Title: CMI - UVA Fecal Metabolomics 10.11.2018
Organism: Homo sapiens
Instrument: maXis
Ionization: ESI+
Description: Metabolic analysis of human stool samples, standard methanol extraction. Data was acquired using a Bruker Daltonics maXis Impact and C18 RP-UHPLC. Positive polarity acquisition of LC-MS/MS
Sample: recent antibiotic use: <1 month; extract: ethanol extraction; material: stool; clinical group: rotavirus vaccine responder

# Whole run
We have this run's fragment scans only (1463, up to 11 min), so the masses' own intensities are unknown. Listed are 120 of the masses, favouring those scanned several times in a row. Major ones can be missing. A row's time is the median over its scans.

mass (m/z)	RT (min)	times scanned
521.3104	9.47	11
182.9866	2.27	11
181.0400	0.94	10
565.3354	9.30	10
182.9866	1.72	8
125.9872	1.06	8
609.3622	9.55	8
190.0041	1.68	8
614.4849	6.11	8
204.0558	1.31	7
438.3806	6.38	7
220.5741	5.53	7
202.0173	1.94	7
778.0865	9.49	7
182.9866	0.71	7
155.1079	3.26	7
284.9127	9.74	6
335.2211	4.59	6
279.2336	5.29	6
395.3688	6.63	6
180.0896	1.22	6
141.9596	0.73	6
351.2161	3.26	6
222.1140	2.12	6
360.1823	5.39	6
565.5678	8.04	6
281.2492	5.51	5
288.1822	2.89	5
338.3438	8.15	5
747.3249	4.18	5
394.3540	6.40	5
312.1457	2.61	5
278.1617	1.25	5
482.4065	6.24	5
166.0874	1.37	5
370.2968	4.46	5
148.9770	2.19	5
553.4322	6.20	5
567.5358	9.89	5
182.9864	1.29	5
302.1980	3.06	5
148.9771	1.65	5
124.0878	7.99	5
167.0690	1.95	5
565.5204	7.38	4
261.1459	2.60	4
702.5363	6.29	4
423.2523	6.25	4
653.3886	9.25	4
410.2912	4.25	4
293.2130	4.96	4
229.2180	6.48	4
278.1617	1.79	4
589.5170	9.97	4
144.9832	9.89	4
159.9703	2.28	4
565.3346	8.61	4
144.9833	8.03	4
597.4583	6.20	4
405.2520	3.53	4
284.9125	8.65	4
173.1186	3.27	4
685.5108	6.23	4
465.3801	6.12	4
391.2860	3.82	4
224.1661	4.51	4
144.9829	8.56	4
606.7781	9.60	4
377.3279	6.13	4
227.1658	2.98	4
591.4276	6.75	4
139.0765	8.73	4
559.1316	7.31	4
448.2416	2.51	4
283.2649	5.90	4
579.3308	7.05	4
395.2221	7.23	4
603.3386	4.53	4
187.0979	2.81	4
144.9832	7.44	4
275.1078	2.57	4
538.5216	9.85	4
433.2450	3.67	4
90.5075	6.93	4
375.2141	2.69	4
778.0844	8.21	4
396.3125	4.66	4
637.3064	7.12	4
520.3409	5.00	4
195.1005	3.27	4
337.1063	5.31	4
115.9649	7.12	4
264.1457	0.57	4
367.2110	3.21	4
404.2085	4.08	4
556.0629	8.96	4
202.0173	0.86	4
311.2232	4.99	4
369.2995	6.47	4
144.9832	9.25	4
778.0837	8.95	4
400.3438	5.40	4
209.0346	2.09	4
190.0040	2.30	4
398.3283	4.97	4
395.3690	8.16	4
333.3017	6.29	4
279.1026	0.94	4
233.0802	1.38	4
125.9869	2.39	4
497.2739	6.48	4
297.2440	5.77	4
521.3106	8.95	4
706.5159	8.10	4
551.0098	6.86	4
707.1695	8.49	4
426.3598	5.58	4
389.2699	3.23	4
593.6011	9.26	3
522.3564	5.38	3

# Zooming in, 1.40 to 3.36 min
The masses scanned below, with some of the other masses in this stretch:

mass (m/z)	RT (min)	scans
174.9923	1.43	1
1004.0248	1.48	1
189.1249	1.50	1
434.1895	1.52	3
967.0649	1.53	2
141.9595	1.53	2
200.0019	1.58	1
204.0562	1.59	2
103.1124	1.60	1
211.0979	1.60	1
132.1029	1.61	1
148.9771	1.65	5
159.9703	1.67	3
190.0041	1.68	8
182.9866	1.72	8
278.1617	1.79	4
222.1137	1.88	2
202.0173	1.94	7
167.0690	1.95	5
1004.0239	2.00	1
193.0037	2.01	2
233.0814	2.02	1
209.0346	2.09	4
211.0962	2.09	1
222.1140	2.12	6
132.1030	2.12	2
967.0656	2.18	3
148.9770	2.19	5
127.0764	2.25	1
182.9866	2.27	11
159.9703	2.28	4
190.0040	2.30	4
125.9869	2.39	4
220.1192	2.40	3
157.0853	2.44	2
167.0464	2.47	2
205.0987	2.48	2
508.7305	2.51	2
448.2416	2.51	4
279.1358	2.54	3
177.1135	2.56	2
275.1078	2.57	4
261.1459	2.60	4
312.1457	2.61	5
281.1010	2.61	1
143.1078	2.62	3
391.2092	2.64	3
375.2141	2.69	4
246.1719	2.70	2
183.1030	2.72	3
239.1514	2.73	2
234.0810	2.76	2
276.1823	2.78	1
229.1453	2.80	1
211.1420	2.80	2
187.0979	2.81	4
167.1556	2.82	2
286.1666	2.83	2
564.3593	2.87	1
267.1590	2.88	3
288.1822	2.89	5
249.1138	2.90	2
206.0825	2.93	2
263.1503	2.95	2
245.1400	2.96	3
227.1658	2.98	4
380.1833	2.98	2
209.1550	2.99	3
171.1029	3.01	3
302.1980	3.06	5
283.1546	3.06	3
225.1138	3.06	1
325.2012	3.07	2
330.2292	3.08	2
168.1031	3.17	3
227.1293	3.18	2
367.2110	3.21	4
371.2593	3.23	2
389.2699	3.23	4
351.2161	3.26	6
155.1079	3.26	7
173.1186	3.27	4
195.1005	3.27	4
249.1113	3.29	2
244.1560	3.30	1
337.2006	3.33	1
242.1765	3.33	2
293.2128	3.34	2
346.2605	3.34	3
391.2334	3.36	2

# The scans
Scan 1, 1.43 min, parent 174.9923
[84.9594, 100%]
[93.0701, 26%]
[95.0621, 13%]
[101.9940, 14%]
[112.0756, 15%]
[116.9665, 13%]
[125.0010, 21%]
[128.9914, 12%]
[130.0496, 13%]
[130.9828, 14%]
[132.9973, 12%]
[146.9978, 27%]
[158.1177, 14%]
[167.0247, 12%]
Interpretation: Neutral losses: CO to 146.9978.

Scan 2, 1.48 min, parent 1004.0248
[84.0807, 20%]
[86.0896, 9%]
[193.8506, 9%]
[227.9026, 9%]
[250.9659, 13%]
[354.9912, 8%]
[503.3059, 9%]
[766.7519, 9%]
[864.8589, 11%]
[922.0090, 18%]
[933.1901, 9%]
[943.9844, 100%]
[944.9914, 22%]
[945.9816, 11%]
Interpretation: Fragments with one fitting formula: 84.0807 C5H10N+. Possible markers: 84.0807 (lysine or pipecolate immonium).

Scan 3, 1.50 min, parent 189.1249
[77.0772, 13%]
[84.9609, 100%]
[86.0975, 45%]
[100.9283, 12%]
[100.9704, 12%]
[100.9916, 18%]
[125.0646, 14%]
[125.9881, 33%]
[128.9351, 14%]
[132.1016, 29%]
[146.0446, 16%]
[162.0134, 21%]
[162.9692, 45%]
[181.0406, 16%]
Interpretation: Tentative composition C8H17N2O3+. Some main peaks are unassigned, so the spectrum may be mixed.

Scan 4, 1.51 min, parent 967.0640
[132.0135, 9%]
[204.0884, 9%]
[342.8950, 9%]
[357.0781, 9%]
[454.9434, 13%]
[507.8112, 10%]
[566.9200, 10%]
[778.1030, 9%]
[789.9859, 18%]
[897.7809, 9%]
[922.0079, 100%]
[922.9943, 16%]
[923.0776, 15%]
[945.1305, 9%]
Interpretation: Neutral losses: CO2 to 923.0776, C2H7N to 922.0079.

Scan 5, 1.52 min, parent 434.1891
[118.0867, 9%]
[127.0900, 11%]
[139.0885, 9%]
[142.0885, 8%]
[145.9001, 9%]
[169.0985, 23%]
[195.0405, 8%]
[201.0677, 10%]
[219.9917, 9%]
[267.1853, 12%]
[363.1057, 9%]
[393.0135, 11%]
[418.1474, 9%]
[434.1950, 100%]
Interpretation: Fragments with one fitting formula: 118.0867 C5H12NO2+.

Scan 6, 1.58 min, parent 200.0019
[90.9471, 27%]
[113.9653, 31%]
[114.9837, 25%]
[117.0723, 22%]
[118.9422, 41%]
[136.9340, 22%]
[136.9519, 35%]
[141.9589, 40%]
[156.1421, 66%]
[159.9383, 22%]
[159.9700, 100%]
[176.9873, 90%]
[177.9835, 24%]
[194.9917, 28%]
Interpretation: No annotation.

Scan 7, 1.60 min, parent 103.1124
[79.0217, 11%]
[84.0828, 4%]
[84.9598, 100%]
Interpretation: C6H15O+; most likely C6H14O as [M+H]+. No structure assigned. Some main peaks are unassigned, so the spectrum may be mixed.

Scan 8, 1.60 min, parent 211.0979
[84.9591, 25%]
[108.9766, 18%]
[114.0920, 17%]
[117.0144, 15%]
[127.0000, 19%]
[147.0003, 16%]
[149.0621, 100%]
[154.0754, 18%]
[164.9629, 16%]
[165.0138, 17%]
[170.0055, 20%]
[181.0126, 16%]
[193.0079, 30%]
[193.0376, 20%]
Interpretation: Tentative composition C11H15O4+. Some main peaks are unassigned, so the spectrum may be mixed.

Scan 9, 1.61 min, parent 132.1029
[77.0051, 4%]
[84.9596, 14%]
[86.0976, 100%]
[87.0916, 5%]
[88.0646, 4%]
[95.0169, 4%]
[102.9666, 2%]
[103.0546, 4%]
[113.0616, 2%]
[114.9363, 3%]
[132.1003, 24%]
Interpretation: [M+H]+ of C6H13NO2; a weak lead is Leucine, CC(C)CC(N)C(=O)O or something close to it. Class: Carboxylic acids and derivatives.
Peak assignments:
86.0976: C5H12N+ (CH2O2 lost)

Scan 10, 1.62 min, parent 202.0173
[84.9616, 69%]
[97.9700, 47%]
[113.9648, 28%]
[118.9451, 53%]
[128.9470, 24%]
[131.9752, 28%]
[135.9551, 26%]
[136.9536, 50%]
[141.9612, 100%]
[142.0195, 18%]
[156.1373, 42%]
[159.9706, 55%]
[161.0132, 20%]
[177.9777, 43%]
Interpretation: Neutral losses: C3H6 to 159.9706.

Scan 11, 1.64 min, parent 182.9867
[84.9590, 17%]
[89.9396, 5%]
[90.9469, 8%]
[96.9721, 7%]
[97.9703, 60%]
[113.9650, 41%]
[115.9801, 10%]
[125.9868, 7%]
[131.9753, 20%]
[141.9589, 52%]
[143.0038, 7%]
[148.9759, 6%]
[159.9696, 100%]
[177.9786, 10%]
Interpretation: Likely inorganic or metal-containing ion.

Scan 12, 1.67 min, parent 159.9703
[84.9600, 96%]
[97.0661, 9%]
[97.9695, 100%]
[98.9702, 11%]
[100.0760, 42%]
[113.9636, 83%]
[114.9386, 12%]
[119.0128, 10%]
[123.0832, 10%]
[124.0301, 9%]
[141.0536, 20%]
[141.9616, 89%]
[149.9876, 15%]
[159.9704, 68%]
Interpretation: Tentative composition C4H2NO4S+.

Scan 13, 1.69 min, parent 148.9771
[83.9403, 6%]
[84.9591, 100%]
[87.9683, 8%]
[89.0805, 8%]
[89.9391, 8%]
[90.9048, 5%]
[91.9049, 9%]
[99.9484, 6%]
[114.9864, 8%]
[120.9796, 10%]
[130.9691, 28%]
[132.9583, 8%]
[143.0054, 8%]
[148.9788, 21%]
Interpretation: Likely inorganic or metal-containing ion.

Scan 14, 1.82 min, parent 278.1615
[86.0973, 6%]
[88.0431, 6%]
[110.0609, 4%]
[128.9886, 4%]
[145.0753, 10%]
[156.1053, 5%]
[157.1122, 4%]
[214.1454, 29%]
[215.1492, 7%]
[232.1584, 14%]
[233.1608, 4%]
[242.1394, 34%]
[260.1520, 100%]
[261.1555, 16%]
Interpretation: Ion formula C12H24NO6+; adduct and structure open. This scan alone may not settle the call.
Peak assignments:
86.0973: C5H12N+
214.1454: C11H20NO3+ (CH2O2 + H2O lost)
242.1394: C12H20NO4+ (2 H2O lost)
260.1520: C12H22NO5+ (H2O lost)

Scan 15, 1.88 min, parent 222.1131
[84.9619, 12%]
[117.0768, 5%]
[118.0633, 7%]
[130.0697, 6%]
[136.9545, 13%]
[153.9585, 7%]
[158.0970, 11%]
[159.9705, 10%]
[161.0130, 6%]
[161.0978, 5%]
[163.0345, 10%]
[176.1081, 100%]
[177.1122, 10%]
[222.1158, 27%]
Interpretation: C12H16NO3+; most likely C12H15NO3 as [M+H]+. No structure assigned.
Peak assignments:
158.0970: C11H12N+ (CH2O2 + H2O lost)
161.0978: C11H13O+ (CH3NO2 lost)
176.1081: C11H14NO+ (CH2O2 lost)
222.1158: precursor

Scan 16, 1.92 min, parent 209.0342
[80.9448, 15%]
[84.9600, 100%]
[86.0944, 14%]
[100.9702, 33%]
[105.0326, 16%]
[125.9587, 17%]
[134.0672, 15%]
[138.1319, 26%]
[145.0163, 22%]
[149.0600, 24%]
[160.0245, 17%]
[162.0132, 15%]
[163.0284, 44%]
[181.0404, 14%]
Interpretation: Neutral losses: CO to 181.0404, CH2O2 to 163.0284.

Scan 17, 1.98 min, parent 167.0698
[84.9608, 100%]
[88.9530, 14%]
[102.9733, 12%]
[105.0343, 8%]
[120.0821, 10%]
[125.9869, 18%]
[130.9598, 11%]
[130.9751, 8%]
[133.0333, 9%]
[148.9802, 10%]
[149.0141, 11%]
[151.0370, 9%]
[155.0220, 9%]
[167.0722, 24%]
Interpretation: Not annotated.

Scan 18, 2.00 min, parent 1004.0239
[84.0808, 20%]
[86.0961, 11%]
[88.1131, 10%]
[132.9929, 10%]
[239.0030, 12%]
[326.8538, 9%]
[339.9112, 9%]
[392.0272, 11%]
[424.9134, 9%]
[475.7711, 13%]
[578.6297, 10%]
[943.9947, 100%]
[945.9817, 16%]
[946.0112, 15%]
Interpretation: Fragments with one fitting formula: 88.1131 C5H14N+, 86.0961 C5H12N+, 84.0808 C5H10N+. Possible markers: 84.0808 (lysine or pipecolate immonium).

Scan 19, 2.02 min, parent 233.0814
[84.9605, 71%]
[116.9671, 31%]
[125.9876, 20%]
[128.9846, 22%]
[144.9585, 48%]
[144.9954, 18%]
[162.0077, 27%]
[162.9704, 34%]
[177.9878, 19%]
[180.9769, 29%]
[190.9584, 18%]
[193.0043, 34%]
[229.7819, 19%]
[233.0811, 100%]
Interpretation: Tentative composition C11H14NaO4+. Another ion of the same compound would help confirm this. Some main peaks are unassigned, so the spectrum may be mixed.

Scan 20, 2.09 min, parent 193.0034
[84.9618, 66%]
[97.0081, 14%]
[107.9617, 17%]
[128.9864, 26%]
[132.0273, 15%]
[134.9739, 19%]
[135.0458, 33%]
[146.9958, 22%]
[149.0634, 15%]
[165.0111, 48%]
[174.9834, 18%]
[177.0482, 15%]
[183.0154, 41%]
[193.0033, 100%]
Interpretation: Reads as calcium adduct ion (CaC4H9O6+). This scan alone may not settle the call.

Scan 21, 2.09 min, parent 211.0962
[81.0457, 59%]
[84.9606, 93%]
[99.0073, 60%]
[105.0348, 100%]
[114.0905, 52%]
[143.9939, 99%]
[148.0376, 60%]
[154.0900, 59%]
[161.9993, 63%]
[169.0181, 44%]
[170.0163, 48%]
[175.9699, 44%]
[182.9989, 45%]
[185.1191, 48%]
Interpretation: Tentative composition C11H15O4+. This scan alone may not settle the call. Some main peaks are unassigned, so the spectrum may be mixed.

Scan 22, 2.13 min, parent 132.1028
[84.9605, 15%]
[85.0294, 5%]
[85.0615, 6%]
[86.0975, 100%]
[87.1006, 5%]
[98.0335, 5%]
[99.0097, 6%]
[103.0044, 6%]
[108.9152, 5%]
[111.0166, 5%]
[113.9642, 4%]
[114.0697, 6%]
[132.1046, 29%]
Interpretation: C6H14NO2+; most likely C6H13NO2 as [M+H]+. No structure assigned. Class: Carboxylic acids and derivatives. This scan alone may not settle the call.
Peak assignments:
86.0975: C5H12N+ (CH2O2 lost)
Ranked candidates for C6H13NO2 [M+H]+:
0.44 Leucine, CC(C)CC(N)C(=O)O
0.06 Isoleucine, CCC(C)C(N)C(=O)O
0.50 not listed

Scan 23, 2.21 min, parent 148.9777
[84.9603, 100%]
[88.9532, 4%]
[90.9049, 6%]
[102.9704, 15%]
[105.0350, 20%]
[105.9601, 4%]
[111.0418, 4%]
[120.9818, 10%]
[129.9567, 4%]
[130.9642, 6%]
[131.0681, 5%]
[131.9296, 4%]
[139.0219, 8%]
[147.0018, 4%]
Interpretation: Likely inorganic or metal-containing ion.

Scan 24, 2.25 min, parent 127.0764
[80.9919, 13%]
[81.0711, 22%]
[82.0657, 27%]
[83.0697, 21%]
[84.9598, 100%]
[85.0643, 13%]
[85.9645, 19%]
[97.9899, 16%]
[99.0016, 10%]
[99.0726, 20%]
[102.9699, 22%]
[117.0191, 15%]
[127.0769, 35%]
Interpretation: C7H11O2+; most likely C7H10O2 as [M+H]+. No structure assigned. Some main peaks are unassigned, so the spectrum may be mixed.

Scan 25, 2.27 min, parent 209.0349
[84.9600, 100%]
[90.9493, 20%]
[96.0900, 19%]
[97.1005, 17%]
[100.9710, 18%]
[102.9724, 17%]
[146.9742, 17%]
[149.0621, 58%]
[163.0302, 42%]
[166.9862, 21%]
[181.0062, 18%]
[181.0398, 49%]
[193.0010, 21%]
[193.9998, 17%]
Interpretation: Neutral losses: CO to 181.0398, CH2O2 to 163.0302.

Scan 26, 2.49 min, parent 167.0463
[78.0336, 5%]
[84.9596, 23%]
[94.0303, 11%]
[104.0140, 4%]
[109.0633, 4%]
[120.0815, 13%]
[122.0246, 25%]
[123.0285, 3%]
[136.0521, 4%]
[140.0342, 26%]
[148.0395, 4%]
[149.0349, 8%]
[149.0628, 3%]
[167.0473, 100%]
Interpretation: C7H7N2O3+; most likely C7H6N2O3 as [M+H]+. No structure assigned. Class: Pyridines and derivatives. This scan alone may not settle the call.
Peak assignments:
78.0336: C5H4N+ (C2H3NO3 lost)
94.0303: C5H4NO+ (C2H3NO2 lost)
122.0246: C6H4NO2+ (CH3NO lost)
140.0342: C6H6NO3+ (HCN lost)
149.0349: C7H5N2O2+ (H2O lost)
167.0473: precursor

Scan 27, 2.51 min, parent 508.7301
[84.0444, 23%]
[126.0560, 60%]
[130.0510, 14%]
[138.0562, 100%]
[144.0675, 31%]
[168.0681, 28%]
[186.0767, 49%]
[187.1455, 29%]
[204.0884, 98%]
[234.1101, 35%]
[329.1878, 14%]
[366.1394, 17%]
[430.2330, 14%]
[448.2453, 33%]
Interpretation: Fragments with one fitting formula: 138.0562 C7H8NO2+, 130.0510 C5H8NO3+, 84.0444 C4H6NO+. Possible markers: 84.0444 (glutamate or glutamine fragment).

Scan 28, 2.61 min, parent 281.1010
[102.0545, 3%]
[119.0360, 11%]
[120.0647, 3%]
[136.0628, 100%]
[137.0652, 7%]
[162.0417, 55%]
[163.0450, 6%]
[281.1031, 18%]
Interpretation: [M+H]+ of C10H12N6O4; best candidate, uncertain: 3-hydroxy-2-(7H-purin-6-ylcarbamoylamino)butanoic acid, CC(O)C(NC(=O)Nc1ncnc2nc[nH]c12)C(=O)O.
Peak assignments:
119.0360: C5H3N4+
136.0628: C5H6N5+
162.0417: C6H4N5O+
281.1031: precursor
Ranked candidates for C10H12N6O4 [M+H]+:
0.65 3-hydroxy-2-(7H-purin-6-ylcarbamoylamino)butanoic acid, CC(O)C(NC(=O)Nc1ncnc2nc[nH]c12)C(=O)O
0.35 not listed

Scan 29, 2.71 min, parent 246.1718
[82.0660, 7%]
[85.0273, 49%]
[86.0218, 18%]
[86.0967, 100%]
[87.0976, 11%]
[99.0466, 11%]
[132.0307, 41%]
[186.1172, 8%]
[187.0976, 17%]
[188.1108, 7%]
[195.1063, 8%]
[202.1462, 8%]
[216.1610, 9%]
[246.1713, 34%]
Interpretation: Tentative composition C12H24NO4+. Class: Carboxylic acids and derivatives.
Peak assignments:
82.0660: C5H8N+
86.0967: C5H12N+
132.0307: C4H6NO4+
187.0976: C9H15O4+ (C3H9N lost)
202.1462: C10H20NO3+ (C2H4O lost)
216.1610: C11H22NO3+ (CH2O lost)
246.1713: precursor

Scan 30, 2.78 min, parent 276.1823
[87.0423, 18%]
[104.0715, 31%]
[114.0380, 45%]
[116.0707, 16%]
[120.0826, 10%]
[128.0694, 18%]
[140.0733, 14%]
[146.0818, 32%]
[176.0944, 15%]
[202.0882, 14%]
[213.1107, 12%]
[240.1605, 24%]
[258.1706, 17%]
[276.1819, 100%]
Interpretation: Tentative composition C13H26NO5+. This scan alone may not settle the call.

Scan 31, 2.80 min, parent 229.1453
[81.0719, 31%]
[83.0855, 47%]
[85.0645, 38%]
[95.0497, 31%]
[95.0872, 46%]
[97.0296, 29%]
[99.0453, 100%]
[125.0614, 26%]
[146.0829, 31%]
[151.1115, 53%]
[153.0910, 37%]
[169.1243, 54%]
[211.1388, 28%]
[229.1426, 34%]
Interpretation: Ion formula C12H21O4+; adduct and structure open.

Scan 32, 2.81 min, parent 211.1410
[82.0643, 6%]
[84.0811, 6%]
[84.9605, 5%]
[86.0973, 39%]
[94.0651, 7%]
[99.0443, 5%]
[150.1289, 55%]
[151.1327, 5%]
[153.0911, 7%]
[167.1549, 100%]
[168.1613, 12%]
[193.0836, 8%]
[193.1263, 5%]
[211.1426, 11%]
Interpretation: Fragments with one fitting formula: 150.1289 C10H16N+, 86.0973 C5H12N+, 84.0811 C5H10N+. Possible markers: 86.0973 (leucine or isoleucine immonium).

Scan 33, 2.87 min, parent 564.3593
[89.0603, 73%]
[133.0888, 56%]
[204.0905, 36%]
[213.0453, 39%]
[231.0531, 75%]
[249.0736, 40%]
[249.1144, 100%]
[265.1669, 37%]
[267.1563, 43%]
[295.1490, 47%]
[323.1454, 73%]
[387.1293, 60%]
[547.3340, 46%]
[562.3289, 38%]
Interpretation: Tentative composition C24H54NO13+. This scan alone may not settle the call.

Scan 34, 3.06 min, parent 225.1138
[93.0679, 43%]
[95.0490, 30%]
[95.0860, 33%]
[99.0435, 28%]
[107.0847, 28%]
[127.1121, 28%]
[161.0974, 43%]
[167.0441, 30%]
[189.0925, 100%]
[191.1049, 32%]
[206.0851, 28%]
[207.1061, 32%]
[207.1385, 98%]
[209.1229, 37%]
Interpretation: Ion formula C12H17O4+; adduct and structure open. Some main peaks are unassigned, so the spectrum may be mixed.

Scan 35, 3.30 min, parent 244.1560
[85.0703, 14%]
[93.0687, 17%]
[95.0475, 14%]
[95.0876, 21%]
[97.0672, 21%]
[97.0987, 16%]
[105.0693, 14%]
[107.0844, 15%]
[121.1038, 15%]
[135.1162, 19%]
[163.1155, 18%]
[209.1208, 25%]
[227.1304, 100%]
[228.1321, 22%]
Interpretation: Tentative composition C12H22NO4+. Some main peaks are unassigned, so the spectrum may be mixed.

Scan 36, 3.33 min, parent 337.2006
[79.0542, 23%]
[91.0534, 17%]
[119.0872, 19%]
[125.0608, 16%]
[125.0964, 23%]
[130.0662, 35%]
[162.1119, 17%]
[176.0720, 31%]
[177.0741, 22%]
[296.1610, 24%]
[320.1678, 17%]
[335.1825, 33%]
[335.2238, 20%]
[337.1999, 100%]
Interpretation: Fragments with one fitting formula: 130.0662 C9H8N+, 125.0608 C7H9O2+, 119.0872 C9H11+, 79.0542 C6H7+. Possible markers: 130.0662 (indole methylene).

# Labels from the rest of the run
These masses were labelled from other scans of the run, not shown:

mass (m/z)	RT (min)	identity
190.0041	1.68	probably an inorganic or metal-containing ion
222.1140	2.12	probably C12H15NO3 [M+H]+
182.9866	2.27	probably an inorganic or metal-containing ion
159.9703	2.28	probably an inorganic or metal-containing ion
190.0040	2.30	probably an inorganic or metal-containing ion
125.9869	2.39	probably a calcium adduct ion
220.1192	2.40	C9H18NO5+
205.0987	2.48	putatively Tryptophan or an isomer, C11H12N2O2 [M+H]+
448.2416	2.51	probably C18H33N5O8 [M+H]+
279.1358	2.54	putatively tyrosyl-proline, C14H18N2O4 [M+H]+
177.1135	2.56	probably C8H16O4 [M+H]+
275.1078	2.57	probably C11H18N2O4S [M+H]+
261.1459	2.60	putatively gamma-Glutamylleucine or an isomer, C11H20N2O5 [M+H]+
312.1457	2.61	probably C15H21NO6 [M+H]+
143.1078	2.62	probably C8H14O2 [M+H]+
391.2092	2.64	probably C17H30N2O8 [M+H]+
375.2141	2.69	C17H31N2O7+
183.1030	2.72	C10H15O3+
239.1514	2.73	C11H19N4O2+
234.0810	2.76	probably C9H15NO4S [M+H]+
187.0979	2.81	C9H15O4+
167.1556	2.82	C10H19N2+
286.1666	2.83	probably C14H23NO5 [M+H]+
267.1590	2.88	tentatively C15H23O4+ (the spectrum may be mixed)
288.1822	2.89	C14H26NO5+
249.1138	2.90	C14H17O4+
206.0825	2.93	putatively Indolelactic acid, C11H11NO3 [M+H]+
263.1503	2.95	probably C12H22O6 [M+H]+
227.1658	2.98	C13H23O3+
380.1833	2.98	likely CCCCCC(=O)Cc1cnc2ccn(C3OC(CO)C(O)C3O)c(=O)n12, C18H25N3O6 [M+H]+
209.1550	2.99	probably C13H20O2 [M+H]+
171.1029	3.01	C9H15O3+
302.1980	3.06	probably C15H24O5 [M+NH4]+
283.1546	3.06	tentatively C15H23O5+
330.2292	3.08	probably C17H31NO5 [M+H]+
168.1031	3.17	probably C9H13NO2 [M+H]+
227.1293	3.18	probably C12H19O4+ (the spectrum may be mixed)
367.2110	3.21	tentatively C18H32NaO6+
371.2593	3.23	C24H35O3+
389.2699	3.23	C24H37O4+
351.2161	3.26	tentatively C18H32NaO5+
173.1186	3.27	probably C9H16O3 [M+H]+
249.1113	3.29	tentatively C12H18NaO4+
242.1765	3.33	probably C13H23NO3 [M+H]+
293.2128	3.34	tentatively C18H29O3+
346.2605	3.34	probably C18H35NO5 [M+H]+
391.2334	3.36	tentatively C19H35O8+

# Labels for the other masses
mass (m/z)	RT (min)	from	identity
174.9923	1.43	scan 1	not assigned
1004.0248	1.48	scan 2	not assigned
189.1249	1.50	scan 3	tentatively C8H17N2O3+ (the spectrum may be mixed)
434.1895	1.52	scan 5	not assigned
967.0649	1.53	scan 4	not assigned
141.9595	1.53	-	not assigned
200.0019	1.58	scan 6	not assigned
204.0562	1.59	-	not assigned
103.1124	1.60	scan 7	probably C6H14O [M+H]+ (the spectrum may be mixed)
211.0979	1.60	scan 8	tentatively C11H15O4+ (the spectrum may be mixed)
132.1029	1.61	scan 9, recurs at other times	tentatively Leucine or an isomer, C6H13NO2 [M+H]+ (perhaps background, or a peak's tail)
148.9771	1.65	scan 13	probably an inorganic or metal-containing ion
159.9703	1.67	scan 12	tentatively C4H2NO4S+
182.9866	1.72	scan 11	probably an inorganic or metal-containing ion
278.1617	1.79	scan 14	probably C12H24NO6+
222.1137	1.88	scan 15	probably C12H15NO3 [M+H]+
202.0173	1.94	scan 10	not assigned
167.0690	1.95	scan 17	not assigned
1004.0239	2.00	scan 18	not assigned
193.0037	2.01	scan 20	probably a calcium adduct ion
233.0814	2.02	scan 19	tentatively C11H14NaO4+ (the spectrum may be mixed)
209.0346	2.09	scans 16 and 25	not assigned
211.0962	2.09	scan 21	tentatively C11H15O4+ (the spectrum may be mixed)
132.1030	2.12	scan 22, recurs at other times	probably C6H13NO2 [M+H]+ (perhaps background, or a peak's tail)
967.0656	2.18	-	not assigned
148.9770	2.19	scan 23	probably an inorganic or metal-containing ion
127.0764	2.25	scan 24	probably C7H10O2 [M+H]+ (the spectrum may be mixed)
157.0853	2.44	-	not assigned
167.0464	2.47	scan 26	probably C7H6N2O3 [M+H]+
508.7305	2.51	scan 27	not assigned
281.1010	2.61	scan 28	tentatively 3-hydroxy-2-(7H-purin-6-ylcarbamoylamino)butanoic acid, C10H12N6O4 [M+H]+
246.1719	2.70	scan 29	tentatively C12H24NO4+
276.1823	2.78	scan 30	tentatively C13H26NO5+
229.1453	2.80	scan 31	probably C12H21O4+
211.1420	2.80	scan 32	not assigned
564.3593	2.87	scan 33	tentatively C24H54NO13+
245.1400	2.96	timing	probably [M+H-H2O]+ of the molecule that gives 263.1503 (C12H22O6)
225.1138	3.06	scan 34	probably C12H17O4+ (the spectrum may be mixed)
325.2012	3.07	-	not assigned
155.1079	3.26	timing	probably [M+H-H2O]+ of the molecule that gives 173.1186 (C9H16O3)
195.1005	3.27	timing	probably [M+Na]+ of the molecule that gives 173.1186 (C9H16O3)
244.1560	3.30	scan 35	tentatively C12H22NO4+ (the spectrum may be mixed)
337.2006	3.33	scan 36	not assigned

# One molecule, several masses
- At 2.95 min, 2 masses probably come from one molecule, C12H22O6: 263.1503 [M+H]+ and 245.1400 [M+H-H2O]+.
- At 3.27 min, 3 masses probably come from one molecule, C9H16O3: 173.1186 [M+H]+, 195.1005 [M+Na]+ and 155.1079 [M+H-H2O]+.